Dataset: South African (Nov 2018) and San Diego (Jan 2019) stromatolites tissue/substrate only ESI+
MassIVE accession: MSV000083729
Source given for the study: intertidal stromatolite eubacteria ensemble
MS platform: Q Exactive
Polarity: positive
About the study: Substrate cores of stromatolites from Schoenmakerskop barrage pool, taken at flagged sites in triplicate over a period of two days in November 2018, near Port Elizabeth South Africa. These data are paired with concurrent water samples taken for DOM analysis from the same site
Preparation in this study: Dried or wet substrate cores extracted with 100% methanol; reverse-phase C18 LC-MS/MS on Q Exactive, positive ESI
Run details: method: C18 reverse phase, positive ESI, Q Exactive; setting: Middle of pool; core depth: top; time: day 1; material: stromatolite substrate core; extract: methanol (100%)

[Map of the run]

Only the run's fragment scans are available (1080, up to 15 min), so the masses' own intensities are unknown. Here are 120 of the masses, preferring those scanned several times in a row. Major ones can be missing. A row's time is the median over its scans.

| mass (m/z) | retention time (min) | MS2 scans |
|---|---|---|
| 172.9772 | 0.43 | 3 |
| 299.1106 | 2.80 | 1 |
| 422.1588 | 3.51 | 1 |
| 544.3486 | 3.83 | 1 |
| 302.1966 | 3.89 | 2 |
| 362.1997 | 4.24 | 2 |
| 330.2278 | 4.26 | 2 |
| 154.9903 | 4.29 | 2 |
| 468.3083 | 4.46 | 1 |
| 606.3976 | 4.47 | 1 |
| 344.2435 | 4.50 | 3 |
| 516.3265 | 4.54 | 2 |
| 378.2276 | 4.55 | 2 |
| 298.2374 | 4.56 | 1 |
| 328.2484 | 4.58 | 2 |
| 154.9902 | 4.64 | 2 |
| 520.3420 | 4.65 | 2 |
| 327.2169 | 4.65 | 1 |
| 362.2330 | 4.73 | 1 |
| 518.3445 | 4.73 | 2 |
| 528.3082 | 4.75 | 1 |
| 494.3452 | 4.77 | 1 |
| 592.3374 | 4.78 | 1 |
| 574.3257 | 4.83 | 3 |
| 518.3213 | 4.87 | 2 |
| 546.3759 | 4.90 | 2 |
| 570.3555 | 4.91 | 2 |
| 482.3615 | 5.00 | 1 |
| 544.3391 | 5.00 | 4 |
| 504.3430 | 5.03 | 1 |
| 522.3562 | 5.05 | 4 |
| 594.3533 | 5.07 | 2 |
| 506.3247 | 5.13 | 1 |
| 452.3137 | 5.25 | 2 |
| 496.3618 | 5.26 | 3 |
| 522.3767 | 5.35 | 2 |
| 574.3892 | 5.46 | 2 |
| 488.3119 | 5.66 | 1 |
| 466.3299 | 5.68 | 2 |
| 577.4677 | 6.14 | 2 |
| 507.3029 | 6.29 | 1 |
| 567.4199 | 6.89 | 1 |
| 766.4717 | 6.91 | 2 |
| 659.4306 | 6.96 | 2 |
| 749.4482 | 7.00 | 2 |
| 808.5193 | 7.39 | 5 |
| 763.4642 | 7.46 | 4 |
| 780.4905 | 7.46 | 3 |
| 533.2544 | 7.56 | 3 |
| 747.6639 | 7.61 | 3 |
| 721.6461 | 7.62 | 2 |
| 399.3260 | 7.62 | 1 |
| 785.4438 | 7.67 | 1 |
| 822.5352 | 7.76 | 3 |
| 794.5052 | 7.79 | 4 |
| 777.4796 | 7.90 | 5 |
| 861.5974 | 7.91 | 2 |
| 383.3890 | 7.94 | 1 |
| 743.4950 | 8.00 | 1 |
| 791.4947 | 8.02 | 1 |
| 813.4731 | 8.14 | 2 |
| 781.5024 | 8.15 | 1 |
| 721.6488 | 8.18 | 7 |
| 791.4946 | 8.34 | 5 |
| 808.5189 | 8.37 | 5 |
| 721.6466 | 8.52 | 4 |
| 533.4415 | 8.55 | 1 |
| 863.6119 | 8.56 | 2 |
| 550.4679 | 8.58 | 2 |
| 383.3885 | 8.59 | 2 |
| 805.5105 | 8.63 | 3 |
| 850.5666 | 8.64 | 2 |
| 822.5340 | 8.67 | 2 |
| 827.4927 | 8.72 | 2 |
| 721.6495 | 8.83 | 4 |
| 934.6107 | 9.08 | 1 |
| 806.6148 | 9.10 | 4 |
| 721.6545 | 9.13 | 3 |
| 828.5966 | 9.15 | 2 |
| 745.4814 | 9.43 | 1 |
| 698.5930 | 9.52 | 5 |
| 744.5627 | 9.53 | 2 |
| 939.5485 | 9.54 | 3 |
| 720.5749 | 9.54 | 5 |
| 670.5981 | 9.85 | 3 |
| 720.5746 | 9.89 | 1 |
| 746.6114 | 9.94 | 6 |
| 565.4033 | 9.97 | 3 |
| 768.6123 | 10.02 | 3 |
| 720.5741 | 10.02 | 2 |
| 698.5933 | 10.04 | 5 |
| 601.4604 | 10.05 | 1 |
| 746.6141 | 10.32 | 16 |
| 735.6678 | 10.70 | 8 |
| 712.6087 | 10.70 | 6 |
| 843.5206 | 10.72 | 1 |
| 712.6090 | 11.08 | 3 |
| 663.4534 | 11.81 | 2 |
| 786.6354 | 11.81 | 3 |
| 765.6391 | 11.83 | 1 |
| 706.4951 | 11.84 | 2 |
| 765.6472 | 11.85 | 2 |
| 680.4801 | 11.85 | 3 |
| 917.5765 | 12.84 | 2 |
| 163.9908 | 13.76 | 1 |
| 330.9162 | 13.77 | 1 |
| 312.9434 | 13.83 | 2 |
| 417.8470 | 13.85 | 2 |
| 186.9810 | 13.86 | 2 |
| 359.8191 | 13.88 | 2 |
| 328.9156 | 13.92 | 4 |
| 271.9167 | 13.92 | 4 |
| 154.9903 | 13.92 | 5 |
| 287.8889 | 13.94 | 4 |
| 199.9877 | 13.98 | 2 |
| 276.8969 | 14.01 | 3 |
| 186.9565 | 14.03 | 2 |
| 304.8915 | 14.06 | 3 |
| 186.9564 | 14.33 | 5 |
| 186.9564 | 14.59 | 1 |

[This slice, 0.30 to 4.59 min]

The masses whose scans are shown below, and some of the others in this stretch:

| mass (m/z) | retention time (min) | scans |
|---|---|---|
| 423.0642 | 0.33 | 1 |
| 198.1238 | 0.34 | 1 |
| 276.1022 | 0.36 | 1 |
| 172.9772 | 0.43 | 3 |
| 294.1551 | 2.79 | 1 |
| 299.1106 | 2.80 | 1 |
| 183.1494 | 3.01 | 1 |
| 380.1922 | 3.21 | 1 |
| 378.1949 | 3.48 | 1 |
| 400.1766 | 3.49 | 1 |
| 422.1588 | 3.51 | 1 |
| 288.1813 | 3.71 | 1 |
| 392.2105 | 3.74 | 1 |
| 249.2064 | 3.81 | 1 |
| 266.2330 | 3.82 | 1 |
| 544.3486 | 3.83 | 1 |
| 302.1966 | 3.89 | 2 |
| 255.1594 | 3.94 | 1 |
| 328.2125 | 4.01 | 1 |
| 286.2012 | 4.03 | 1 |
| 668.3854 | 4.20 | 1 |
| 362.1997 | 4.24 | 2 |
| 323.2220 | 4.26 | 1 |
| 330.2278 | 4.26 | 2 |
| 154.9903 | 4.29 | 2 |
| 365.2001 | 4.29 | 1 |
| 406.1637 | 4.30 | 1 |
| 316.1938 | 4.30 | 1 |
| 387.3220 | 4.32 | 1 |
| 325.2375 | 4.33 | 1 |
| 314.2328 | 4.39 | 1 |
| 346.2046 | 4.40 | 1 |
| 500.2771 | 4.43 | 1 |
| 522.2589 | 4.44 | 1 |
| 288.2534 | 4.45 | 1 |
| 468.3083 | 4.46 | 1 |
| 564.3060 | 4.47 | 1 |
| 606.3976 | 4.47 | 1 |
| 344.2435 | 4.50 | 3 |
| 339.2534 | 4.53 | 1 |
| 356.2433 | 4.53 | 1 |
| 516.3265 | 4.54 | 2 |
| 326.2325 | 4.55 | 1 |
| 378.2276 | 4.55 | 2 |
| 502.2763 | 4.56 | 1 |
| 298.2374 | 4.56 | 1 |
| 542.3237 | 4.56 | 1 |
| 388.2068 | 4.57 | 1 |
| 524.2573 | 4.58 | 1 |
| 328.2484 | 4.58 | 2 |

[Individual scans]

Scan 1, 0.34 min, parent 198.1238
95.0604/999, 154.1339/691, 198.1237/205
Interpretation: Composition C9H16N3O2+; not identified further.
Structure candidates for C9H15N3O2 [M+H]+, most likely first:
- Hercynine, C[N+](C)(C)C(Cc1cnc[nH]1)C(=O)[O-] (0.33)
- other (0.67)
Peaks:
- 95.0604 = C5H7N2+
- 154.1339 = C8H16N3+
- 198.1237 = C9H16N3O2+ precursor

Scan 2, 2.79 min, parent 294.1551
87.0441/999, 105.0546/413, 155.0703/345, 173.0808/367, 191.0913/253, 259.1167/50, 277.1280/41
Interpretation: [M+NH4]+ of C12H20O7; best candidate, uncertain: 3R-[3R-(3R-Hydroxybutyryloxy)-butyryloxy)buteric acid, CC(O)CC(=O)OC(C)CC(=O)OC(C)CC(=O)O.
Structure candidates for C12H20O7 [M+NH4]+, most likely first:
- 3R-[3R-(3R-Hydroxybutyryloxy)-butyryloxy)buteric acid, CC(O)CC(=O)OC(C)CC(=O)OC(C)CC(=O)O (0.70)
- other (0.30)
Peaks:
- 87.0441 = C4H7O2+
- 105.0546 = C4H9O3+
- 155.0703 = C8H11O3+
- 173.0808 = C8H13O4+
- 191.0913 = C8H15O5+
- 259.1167 = C12H19O6+
- 277.1280 = C12H21O7+

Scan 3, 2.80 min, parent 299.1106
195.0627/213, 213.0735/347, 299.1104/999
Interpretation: Comes out with scan 2, and together they fit one molecule, C12H20O7, as [M+NH4]+ there and [M+Na]+ here. That would make the ion C12H20NaO7+.
Peaks:
- 195.0627 = C8H12NaO4+
- 213.0735 = C8H14NaO5+
- 299.1104 = C12H20NaO7+ precursor

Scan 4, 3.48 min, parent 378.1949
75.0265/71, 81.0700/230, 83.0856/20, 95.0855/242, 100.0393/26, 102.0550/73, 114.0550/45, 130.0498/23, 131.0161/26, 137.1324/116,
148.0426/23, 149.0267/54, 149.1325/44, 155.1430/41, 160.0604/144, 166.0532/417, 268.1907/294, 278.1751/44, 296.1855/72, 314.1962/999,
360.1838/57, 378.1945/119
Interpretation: Ion C17H32NO6S+, likely [M+H]+ of C17H31NO6S; structure open. Likely class: Carboxylic acids and derivatives.
Peaks:
- 75.0265 = C3H7S+
- 81.0700 = C6H9+
- 95.0855 = C7H11+
- 102.0550 = C4H8NO2+
- 114.0550 = C5H8NO2+
- 137.1324 = C10H17+
- 149.0267 = C5H9O3S+
- 149.1325 = C11H17+
- 155.1430 = C10H19O+
- 160.0604 = C6H10NO4+
- 166.0532 = C5H12NO3S+
- 268.1907 = C15H26NO3+
- 278.1751 = C16H24NO3+
- 296.1855 = C16H26NO4+
- 314.1962 = C16H28NO5+
- 360.1838 = C17H30NO5S+
- 378.1945 = C17H32NO6S+ precursor

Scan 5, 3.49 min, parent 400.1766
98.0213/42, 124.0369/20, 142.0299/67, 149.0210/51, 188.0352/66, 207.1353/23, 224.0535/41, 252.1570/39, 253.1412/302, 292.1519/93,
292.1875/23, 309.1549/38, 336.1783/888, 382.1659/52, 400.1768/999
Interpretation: Comes out with scan 4, and together they fit one molecule, C17H31NO6S, as [M+H]+ there and [M+Na]+ here. So this ion is probably C17H31NNaO6S+.
Peaks:
- 98.0213 = C2H5NNaO2+
- 142.0299 = C4H9NNaOS+
- 149.0210 = C6H6NaO3+
- 188.0352 = C5H11NNaO3S+
- 224.0535 = C8H11NNaO5+
- 252.1570 = C12H23NNaO3+
- 253.1412 = C12H22NaO4+
- 292.1519 = C14H23NNaO4+
- 336.1783 = C16H27NNaO5+
- 382.1659 = C17H29NNaO5S+
- 400.1768 = C17H31NNaO6S+ precursor

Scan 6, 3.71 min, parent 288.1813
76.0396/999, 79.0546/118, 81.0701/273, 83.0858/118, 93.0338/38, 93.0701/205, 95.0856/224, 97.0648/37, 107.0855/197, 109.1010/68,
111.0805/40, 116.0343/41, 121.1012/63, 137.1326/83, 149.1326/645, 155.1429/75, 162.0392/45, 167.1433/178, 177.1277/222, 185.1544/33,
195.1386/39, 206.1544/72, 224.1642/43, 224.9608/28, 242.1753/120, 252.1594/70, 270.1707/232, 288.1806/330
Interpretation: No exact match. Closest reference: 3-hydroxyundecanoyl glycine, CCCCCCCCC(O)CC(=O)NCC(=O)O ([M+H]+ 260.1856), shifted by +27.9949 (+CO). Likely C14H25NO5, observed as [M+H]+. The scaffold is a hypothesis.
Peaks:
- 76.0396 = C2H6NO2+
- 79.0546 = C6H7+
- 81.0701 = C6H9+
- 83.0858 = C6H11+
- 93.0701 = C7H9+
- 95.0856 = C7H11+
- 97.0648 = C6H9O+
- 107.0855 = C8H11+
- 109.1010 = C8H13+
- 111.0805 = C7H11O+
- 121.1012 = C9H13+
- 149.1326 = C11H17+
- 167.1433 = C11H19O+
- 177.1277 = C12H17O+
- 195.1386 = C12H19O2+
- 224.1642 = C13H22NO2+
- 242.1753 = C13H24NO3+
- 270.1707 = C14H24NO4+
- 288.1806 = C14H26NO5+ precursor

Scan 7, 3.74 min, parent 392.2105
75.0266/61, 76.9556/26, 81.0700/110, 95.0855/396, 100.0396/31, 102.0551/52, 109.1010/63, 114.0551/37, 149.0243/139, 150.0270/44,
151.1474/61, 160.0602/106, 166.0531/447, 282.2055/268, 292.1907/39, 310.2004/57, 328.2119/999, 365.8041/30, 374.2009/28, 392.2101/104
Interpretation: Ion C18H34NO6S+, likely [M+H]+ of C18H33NO6S; structure open.
Peaks:
- 75.0266 = C3H7S+
- 81.0700 = C6H9+
- 95.0855 = C7H11+
- 102.0551 = C4H8NO2+
- 109.1010 = C8H13+
- 151.1474 = C11H19+
- 160.0602 = C6H10NO4+
- 166.0531 = C5H12NO3S+
- 282.2055 = C16H28NO3+
- 310.2004 = C17H28NO4+
- 328.2119 = C17H30NO5+
- 392.2101 = C18H34NO6S+ precursor

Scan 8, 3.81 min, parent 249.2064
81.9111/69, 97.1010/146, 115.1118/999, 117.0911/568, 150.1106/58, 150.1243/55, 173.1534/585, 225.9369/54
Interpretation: Ion C13H29O4+, likely [M+H]+ of C13H28O4; structure open. Likely class: Organooxygen compounds.
Peaks:
- 97.1010 = C7H13+
- 115.1118 = C7H15O+
- 117.0911 = C6H13O2+
- 173.1534 = C10H21O2+

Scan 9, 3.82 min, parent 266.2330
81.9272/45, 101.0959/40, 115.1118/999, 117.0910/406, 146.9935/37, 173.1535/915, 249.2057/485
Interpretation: Elutes with scan 8, and the two masses fit one molecule, C13H28O4, as [M+H]+ there and [M+NH4]+ here. [M+NH4]+ of C13H28O4, probably Tri(propylene glycol) butyl ether, CCCCOCC(C)OCC(C)OCC(C)O. Likely class: Organooxygen compounds.
Structure candidates for C13H28O4 [M+NH4]+, most likely first:
- Tri(propylene glycol) butyl ether, CCCCOCC(C)OCC(C)OCC(C)O (0.71)
- 3-[3-(3-butoxypropoxy)propoxy]propan-1-ol, CCCCOCCCOCCCOCCCO (0.08)
- other (0.21)
Peaks:
- 101.0959 = C6H13O+
- 115.1118 = C7H15O+ from *C(C)COCCCC
- 117.0910 = C6H13O2+ from *CC(C)OCC(C)O
- 173.1535 = C10H21O2+ from *C(C)COC(C)COCCCC
- 249.2057 = C13H29O4+

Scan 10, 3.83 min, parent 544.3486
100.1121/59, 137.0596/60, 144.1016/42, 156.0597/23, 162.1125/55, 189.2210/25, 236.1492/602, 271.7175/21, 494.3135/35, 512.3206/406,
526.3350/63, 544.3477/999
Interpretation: Ion C28H50NO9+; neutral C28H49NO9, RDBE 5; structure open.
Peaks:
- 100.1121 = C6H14N+
- 137.0596 = C8H9O2+
- 144.1016 = C7H14NO2+
- 162.1125 = C7H16NO3+
- 236.1492 = C10H22NO5+
- 494.3135 = C27H44NO7+
- 512.3206 = C27H46NO8+
- 526.3350 = C28H48NO8+
- 544.3477 = C28H50NO9+ precursor

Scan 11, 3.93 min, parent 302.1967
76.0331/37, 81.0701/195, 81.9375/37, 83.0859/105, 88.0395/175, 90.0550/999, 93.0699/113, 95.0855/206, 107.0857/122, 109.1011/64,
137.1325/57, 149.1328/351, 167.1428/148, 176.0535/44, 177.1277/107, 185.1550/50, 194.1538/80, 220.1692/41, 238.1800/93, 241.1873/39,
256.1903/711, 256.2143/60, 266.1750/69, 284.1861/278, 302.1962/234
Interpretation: Ion C15H28NO5+, likely [M+H]+ of C15H27NO5; structure open.
Peaks:
- 81.0701 = C6H9+
- 83.0859 = C6H11+
- 88.0395 = C3H6NO2+
- 90.0550 = C3H8NO2+
- 93.0699 = C7H9+
- 95.0855 = C7H11+
- 107.0857 = C8H11+
- 109.1011 = C8H13+
- 137.1325 = C10H17+
- 149.1328 = C11H17+
- 167.1428 = C11H19O+
- 177.1277 = C12H17O+
- 194.1538 = C12H20NO+
- 220.1692 = C14H22NO+
- 238.1800 = C14H24NO2+
- 256.1903 = C14H26NO3+
- 266.1750 = C15H24NO3+
- 284.1861 = C15H26NO4+
- 302.1962 = C15H28NO5+ precursor

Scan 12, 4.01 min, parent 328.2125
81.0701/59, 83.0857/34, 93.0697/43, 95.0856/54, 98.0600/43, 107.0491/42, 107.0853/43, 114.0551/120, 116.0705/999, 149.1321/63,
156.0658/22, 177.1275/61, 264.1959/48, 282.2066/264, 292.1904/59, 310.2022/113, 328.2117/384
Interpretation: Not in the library, but it fragments like 3-hydroxyundecanoyl proline (CCCCCCCCC(O)CC(=O)N1CCCC1C(=O)O) offset by +27.9949 = +CO. Likely C17H29NO5, observed as [M+H]+. The link is tentative.
Peaks:
- 81.0701 = C6H9+
- 83.0857 = C6H11+
- 93.0697 = C7H9+
- 95.0856 = C7H11+
- 98.0600 = C5H8NO+
- 107.0491 = C7H7O+
- 107.0853 = C8H11+
- 114.0551 = C5H8NO2+
- 116.0705 = C5H10NO2+
- 149.1321 = C11H17+
- 177.1275 = C12H17O+
- 264.1959 = C16H26NO2+
- 282.2066 = C16H28NO3+
- 310.2022 = C17H28NO4+
- 328.2117 = C17H30NO5+ precursor

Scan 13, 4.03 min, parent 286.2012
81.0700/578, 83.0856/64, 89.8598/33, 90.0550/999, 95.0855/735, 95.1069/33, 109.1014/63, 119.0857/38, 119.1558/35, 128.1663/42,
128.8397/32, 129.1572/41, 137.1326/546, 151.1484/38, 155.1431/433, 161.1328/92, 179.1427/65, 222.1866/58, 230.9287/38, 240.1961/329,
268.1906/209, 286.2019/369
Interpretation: Composition C15H28NO4+; not identified further. Likely class: Carboxylic acids and derivatives.
Peaks:
- 81.0700 = C6H9+
- 83.0856 = C6H11+
- 90.0550 = C3H8NO2+
- 95.0855 = C7H11+
- 109.1014 = C8H13+
- 137.1326 = C10H17+
- 155.1431 = C10H19O+
- 161.1328 = C12H17+
- 179.1427 = C12H19O+
- 240.1961 = C14H26NO2+
- 268.1906 = C15H26NO3+
- 286.2019 = C15H28NO4+ precursor

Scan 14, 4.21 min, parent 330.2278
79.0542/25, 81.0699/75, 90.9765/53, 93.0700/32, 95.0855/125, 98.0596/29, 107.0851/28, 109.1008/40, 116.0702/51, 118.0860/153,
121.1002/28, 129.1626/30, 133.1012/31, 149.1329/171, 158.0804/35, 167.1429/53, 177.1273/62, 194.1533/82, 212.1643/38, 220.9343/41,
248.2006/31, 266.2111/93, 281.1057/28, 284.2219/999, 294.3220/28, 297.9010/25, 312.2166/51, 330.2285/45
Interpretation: Ion C17H32NO5+, likely [M+H]+ of C17H31NO5; structure open.
Peaks:
- 81.0699 = C6H9+
- 95.0855 = C7H11+
- 109.1008 = C8H13+
- 116.0702 = C5H10NO2+
- 118.0860 = C5H12NO2+
- 149.1329 = C11H17+
- 167.1429 = C11H19O+
- 177.1273 = C12H17O+
- 194.1533 = C12H20NO+
- 266.2111 = C16H28NO2+
- 284.2219 = C16H30NO3+
- 312.2166 = C17H30NO4+
- 330.2285 = C17H32NO5+ precursor

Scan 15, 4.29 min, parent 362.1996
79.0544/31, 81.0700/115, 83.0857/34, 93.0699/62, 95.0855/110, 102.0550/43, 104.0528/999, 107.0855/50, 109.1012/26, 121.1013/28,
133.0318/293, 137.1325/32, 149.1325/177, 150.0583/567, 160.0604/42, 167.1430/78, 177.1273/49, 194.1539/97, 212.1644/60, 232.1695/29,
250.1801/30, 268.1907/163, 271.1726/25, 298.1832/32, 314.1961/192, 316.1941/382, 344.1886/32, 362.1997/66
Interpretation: Ion C17H32NO5S+, likely [M+H]+ of C17H31NO5S; structure open.
Peaks:
- 81.0700 = C6H9+
- 93.0699 = C7H9+
- 95.0855 = C7H11+
- 102.0550 = C4H8NO2+
- 104.0528 = C4H10NS+
- 107.0855 = C8H11+
- 133.0318 = C5H9O2S+
- 149.1325 = C11H17+
- 150.0583 = C5H12NO2S+
- 160.0604 = C6H10NO4+
- 167.1430 = C11H19O+
- 177.1273 = C12H17O+
- 194.1539 = C12H20NO+
- 212.1644 = C12H22NO2+
- 268.1907 = C15H26NO3+
- 314.1961 = C16H28NO5+
- 316.1941 = C16H30NO3S+
- 362.1997 = C17H32NO5S+ precursor

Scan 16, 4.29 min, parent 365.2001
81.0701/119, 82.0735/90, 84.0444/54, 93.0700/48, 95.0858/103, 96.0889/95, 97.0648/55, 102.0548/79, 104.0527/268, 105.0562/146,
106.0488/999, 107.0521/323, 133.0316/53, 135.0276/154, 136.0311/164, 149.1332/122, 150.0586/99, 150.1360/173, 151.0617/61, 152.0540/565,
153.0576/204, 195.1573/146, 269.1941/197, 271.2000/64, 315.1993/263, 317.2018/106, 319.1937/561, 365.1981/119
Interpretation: Losses from the precursor: CH2O2 to 319.1937. Low-mass fragments fit 149.1332 C11H17+, 102.0548 C4H8NO2+, 97.0648 C6H9O+, 95.0858 C7H11+, 84.0444 C4H6NO+, 81.0701 C6H9+. No formula scored well. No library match.

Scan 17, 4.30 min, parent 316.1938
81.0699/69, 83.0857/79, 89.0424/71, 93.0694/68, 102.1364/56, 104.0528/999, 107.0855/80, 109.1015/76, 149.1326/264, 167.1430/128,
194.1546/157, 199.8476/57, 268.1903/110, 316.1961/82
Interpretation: Ion C16H30NO3S+, likely [M+H]+ of C16H29NO3S; structure open.
Structure candidates for C16H31NO4S [M+H-H2O]+, most likely first:
- CCCCCCCCC(O)CC(=O)NC(CCSC)C(=O)O (in silico) (0.07)
- other (0.93)
Peaks:
- 81.0699 = C6H9+
- 83.0857 = C6H11+
- 89.0424 = C4H9S+
- 93.0694 = C7H9+
- 104.0528 = C4H10NS+
- 107.0855 = C8H11+
- 109.1015 = C8H13+
- 149.1326 = C11H17+
- 167.1430 = C11H19O+
- 194.1546 = C12H20NO+
- 268.1903 = C15H26NO3+
- 316.1961 = C16H30NO3S+ precursor

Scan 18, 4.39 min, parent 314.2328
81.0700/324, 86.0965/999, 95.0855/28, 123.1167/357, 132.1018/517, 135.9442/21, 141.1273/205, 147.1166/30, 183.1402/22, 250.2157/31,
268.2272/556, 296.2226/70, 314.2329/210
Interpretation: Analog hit: 3-hydroxydecanoyl leucine | CCCCCCCC(O)CC(=O)NC(CC(C)C)C(=O)O | [M+H]+ | delta +12.0000 | +C. Formula C17H31NO4, [M+H]+. The scaffold is a hypothesis.
Peaks:
- 81.0700 = C6H9+
- 86.0965 = C5H12N+
- 95.0855 = C7H11+
- 123.1167 = C9H15+
- 132.1018 = C6H14NO2+
- 147.1166 = C11H15+
- 250.2157 = C16H28NO+
- 268.2272 = C16H30NO2+
- 296.2226 = C17H30NO3+
- 314.2329 = C17H32NO4+ precursor

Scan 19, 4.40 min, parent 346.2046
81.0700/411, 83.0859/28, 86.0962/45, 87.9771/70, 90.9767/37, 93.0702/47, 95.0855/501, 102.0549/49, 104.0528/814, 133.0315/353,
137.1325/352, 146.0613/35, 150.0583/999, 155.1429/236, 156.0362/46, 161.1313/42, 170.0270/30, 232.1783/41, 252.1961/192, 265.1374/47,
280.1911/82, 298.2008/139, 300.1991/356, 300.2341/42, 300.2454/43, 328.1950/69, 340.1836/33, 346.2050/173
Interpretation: Ion C17H32NO4S+, likely [M+H]+ of C17H31NO4S; structure open.
Peaks:
- 81.0700 = C6H9+
- 86.0962 = C5H12N+
- 93.0702 = C7H9+
- 95.0855 = C7H11+
- 102.0549 = C4H8NO2+
- 104.0528 = C4H10NS+
- 133.0315 = C5H9O2S+
- 137.1325 = C10H17+
- 150.0583 = C5H12NO2S+
- 155.1429 = C10H19O+
- 252.1961 = C15H26NO2+
- 280.1911 = C16H26NO3+
- 298.2008 = C16H28NO4+
- 300.1991 = C16H30NO2S+
- 328.1950 = C17H30NO3S+
- 346.2050 = C17H32NO4S+ precursor

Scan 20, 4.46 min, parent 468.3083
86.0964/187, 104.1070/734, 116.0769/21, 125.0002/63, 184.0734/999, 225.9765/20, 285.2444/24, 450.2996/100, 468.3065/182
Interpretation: Fragments are those of a lysophosphatidylcholine. Mass fits LPC 14:0, C22H46NO7P, as [M+H]+.
Peaks:
- 86.0964 = C5H12N+
- 104.1070 = C5H14NO+
- 125.0002 = C2H6O4P+
- 184.0734 = C5H15NO4P+
- 450.2996 = C22H45NO6P+
- 468.3065 = C22H47NO7P+ precursor

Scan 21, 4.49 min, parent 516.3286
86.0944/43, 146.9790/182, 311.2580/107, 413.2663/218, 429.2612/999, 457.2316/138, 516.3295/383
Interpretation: Ion C28H47NNaO6+, likely [M+Na]+ of C28H47NO6; structure open.
Structure candidates for C28H47NO6 [M+Na]+, most likely first:
- CC(CCC(=O)N(CCO)CCO)C1CCC2C3C(=O)CC4CC(O)CCC4(C)C3CC(O)C12C (in silico) (0.12)
- CCOC(=O)CNC(=O)CCC(C)C1CCC2C3C(O)CC4CC(O)CCC4(C)C3CC(O)C12C (0.04)
- other (0.84)
Peaks:
- 146.9790 = C3HNO6+•
- 311.2580 = C19H35O3+
- 413.2663 = C24H38NaO4+
- 429.2612 = C24H38NaO5+
- 516.3295 = C28H47NNaO6+ precursor

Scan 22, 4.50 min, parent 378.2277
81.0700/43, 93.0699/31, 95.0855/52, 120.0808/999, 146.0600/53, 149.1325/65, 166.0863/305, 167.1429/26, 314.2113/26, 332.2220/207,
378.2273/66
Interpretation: Ion C21H32NO5+, likely [M+H]+ of C21H31NO5; structure open.
Peaks:
- 81.0700 = C6H9+
- 95.0855 = C7H11+
- 120.0808 = C8H10N+
- 146.0600 = C9H8NO+
- 149.1325 = C11H17+
- 166.0863 = C9H12NO2+
- 332.2220 = C20H30NO3+
- 378.2273 = C21H32NO5+ precursor

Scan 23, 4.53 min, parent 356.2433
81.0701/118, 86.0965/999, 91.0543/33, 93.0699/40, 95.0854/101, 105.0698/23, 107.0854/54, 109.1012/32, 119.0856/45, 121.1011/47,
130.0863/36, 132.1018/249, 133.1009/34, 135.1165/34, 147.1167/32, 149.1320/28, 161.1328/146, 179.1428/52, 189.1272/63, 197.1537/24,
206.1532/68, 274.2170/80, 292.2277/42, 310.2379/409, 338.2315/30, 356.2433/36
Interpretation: Ion C19H34NO5+, likely [M+H]+ of C19H33NO5; structure open. Likely class: Carboxylic acids and derivatives.
Peaks:
- 81.0701 = C6H9+
- 86.0965 = C5H12N+
- 93.0699 = C7H9+
- 95.0854 = C7H11+
- 107.0854 = C8H11+
- 119.0856 = C9H11+
- 121.1011 = C9H13+
- 132.1018 = C6H14NO2+
- 161.1328 = C12H17+
- 179.1428 = C12H19O+
- 189.1272 = C13H17O+
- 206.1532 = C13H20NO+
- 274.2170 = C18H28NO+
- 292.2277 = C18H30NO2+
- 310.2379 = C18H32NO3+
- 356.2433 = C19H34NO5+ precursor

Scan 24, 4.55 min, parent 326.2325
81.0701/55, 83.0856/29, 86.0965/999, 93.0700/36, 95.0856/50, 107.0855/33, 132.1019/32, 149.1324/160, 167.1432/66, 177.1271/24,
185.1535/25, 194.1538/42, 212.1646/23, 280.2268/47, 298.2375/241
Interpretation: Composition C18H32NO4+; not identified further.
Peaks:
- 81.0701 = C6H9+
- 86.0965 = C5H12N+
- 95.0856 = C7H11+
- 149.1324 = C11H17+
- 167.1432 = C11H19O+
- 194.1538 = C12H20NO+
- 280.2268 = C17H30NO2+
- 298.2375 = C17H32NO3+

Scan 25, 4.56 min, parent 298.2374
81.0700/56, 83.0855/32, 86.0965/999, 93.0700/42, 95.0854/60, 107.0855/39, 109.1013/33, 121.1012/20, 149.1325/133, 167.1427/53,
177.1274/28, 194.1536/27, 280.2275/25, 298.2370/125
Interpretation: Composition C17H32NO3+; not identified further.
Peaks:
- 81.0700 = C6H9+
- 86.0965 = C5H12N+
- 93.0700 = C7H9+
- 95.0854 = C7H11+
- 149.1325 = C11H17+
- 167.1427 = C11H19O+
- 298.2370 = C17H32NO3+ precursor

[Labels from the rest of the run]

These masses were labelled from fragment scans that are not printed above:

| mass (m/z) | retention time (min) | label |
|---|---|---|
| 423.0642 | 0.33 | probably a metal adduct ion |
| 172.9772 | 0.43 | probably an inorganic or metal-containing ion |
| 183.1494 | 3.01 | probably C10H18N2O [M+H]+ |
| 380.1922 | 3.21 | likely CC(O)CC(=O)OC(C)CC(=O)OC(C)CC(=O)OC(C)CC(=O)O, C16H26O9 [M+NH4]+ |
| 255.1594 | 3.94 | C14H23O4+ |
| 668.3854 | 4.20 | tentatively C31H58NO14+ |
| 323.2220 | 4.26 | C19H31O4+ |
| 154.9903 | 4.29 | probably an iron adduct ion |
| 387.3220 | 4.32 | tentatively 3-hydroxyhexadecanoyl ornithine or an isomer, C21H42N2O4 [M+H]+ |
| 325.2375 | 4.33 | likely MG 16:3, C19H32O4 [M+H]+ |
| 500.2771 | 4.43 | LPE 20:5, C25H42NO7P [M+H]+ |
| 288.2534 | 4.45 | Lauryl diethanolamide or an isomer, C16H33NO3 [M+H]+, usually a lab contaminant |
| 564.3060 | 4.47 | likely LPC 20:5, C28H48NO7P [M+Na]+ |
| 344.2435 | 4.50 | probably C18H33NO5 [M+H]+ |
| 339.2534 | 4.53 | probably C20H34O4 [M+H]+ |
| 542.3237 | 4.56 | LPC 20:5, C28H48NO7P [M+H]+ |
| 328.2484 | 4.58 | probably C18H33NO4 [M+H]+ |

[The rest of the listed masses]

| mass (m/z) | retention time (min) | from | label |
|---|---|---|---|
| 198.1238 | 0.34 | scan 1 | C9H16N3O2+ |
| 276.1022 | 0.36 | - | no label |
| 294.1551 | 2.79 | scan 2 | tentatively 3R-[3R-(3R-Hydroxybutyryloxy)-butyryloxy)buteric acid, C12H20O7 [M+NH4]+ |
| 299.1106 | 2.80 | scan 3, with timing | probably [M+Na]+ of the molecule that gives 294.1551 (C12H20O7) |
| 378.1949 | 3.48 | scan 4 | probably C17H31NO6S [M+H]+ |
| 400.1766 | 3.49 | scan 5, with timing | probably [M+Na]+ of the molecule that gives 378.1949 (C17H31NO6S) |
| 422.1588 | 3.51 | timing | probably [M+2Na-H]+ of the molecule that gives 378.1949 (C17H31NO6S) |
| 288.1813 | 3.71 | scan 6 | probably C14H25NO5 [M+H]+ |
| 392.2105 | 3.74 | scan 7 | probably C18H33NO6S [M+H]+ |
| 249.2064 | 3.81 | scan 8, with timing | probably [M+H]+ of the molecule that gives 266.2330 (likely Tri(propylene glycol) butyl ether), usually a lab contaminant |
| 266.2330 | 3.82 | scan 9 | likely Tri(propylene glycol) butyl ether, C13H28O4 [M+NH4]+, usually a lab contaminant |
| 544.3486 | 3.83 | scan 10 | C28H50NO9+ |
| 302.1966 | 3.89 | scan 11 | probably C15H27NO5 [M+H]+ |
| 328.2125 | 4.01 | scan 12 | probably C17H29NO5 [M+H]+ |
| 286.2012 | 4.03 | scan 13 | C15H28NO4+ |
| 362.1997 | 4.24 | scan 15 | probably C17H31NO5S [M+H]+ |
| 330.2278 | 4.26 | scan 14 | probably C17H31NO5 [M+H]+ |
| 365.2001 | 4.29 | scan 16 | no label |
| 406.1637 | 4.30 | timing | probably [M+2Na-H]+ of the molecule that gives 362.1997 (C17H31NO5S) |
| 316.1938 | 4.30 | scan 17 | probably C16H29NO3S [M+H]+ |
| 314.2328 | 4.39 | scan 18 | probably C17H31NO4 [M+H]+ |
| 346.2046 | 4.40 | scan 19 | probably C17H31NO4S [M+H]+ |
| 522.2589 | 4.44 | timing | probably [M+Na]+ of the molecule that gives 500.2771 (LPE 20:5) |
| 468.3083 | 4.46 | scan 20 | LPC 14:0, C22H46NO7P [M+H]+ |
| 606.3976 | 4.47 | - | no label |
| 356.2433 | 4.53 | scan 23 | probably C19H33NO5 [M+H]+ |
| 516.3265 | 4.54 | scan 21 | probably C28H47NO6 [M+Na]+ |
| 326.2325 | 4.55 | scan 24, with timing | probably [M+H-H2O]+ of the molecule that gives 344.2435 (C18H33NO5) |
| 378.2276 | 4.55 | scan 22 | probably C21H31NO5 [M+H]+ |
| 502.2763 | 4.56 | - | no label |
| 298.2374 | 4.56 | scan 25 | C17H32NO3+ |
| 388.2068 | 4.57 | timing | probably [M+2Na-H]+ of the molecule that gives 344.2435 (C18H33NO5) |
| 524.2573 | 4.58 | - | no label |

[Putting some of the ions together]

- At 2.79 min, 2 masses probably come from one molecule, tentatively 3R-[3R-(3R-Hydroxybutyryloxy)-butyryloxy)buteric acid (C12H20O7): 294.1551 [M+NH4]+ and 299.1106 [M+Na]+.
- At 3.48 min, 3 masses probably come from one molecule, C17H31NO6S: 378.1949 [M+H]+, 400.1766 [M+Na]+ and 422.1588 [M+2Na-H]+.
- At 3.82 min, 2 masses probably come from one molecule, likely Tri(propylene glycol) butyl ether (C13H28O4), usually a lab contaminant: 266.2330 [M+NH4]+ and 249.2064 [M+H]+.
- At 4.24 min, 2 masses probably come from one molecule, C17H31NO5S: 362.1997 [M+H]+ and 406.1637 [M+2Na-H]+.
- At 4.43 min, 2 masses probably come from one molecule, LPE 20:5 (C25H42NO7P): 500.2771 [M+H]+ and 522.2589 [M+Na]+.
- At 4.50 min, 3 masses probably come from one molecule, C18H33NO5: 344.2435 [M+H]+, 326.2325 [M+H-H2O]+ and 388.2068 [M+2Na-H]+.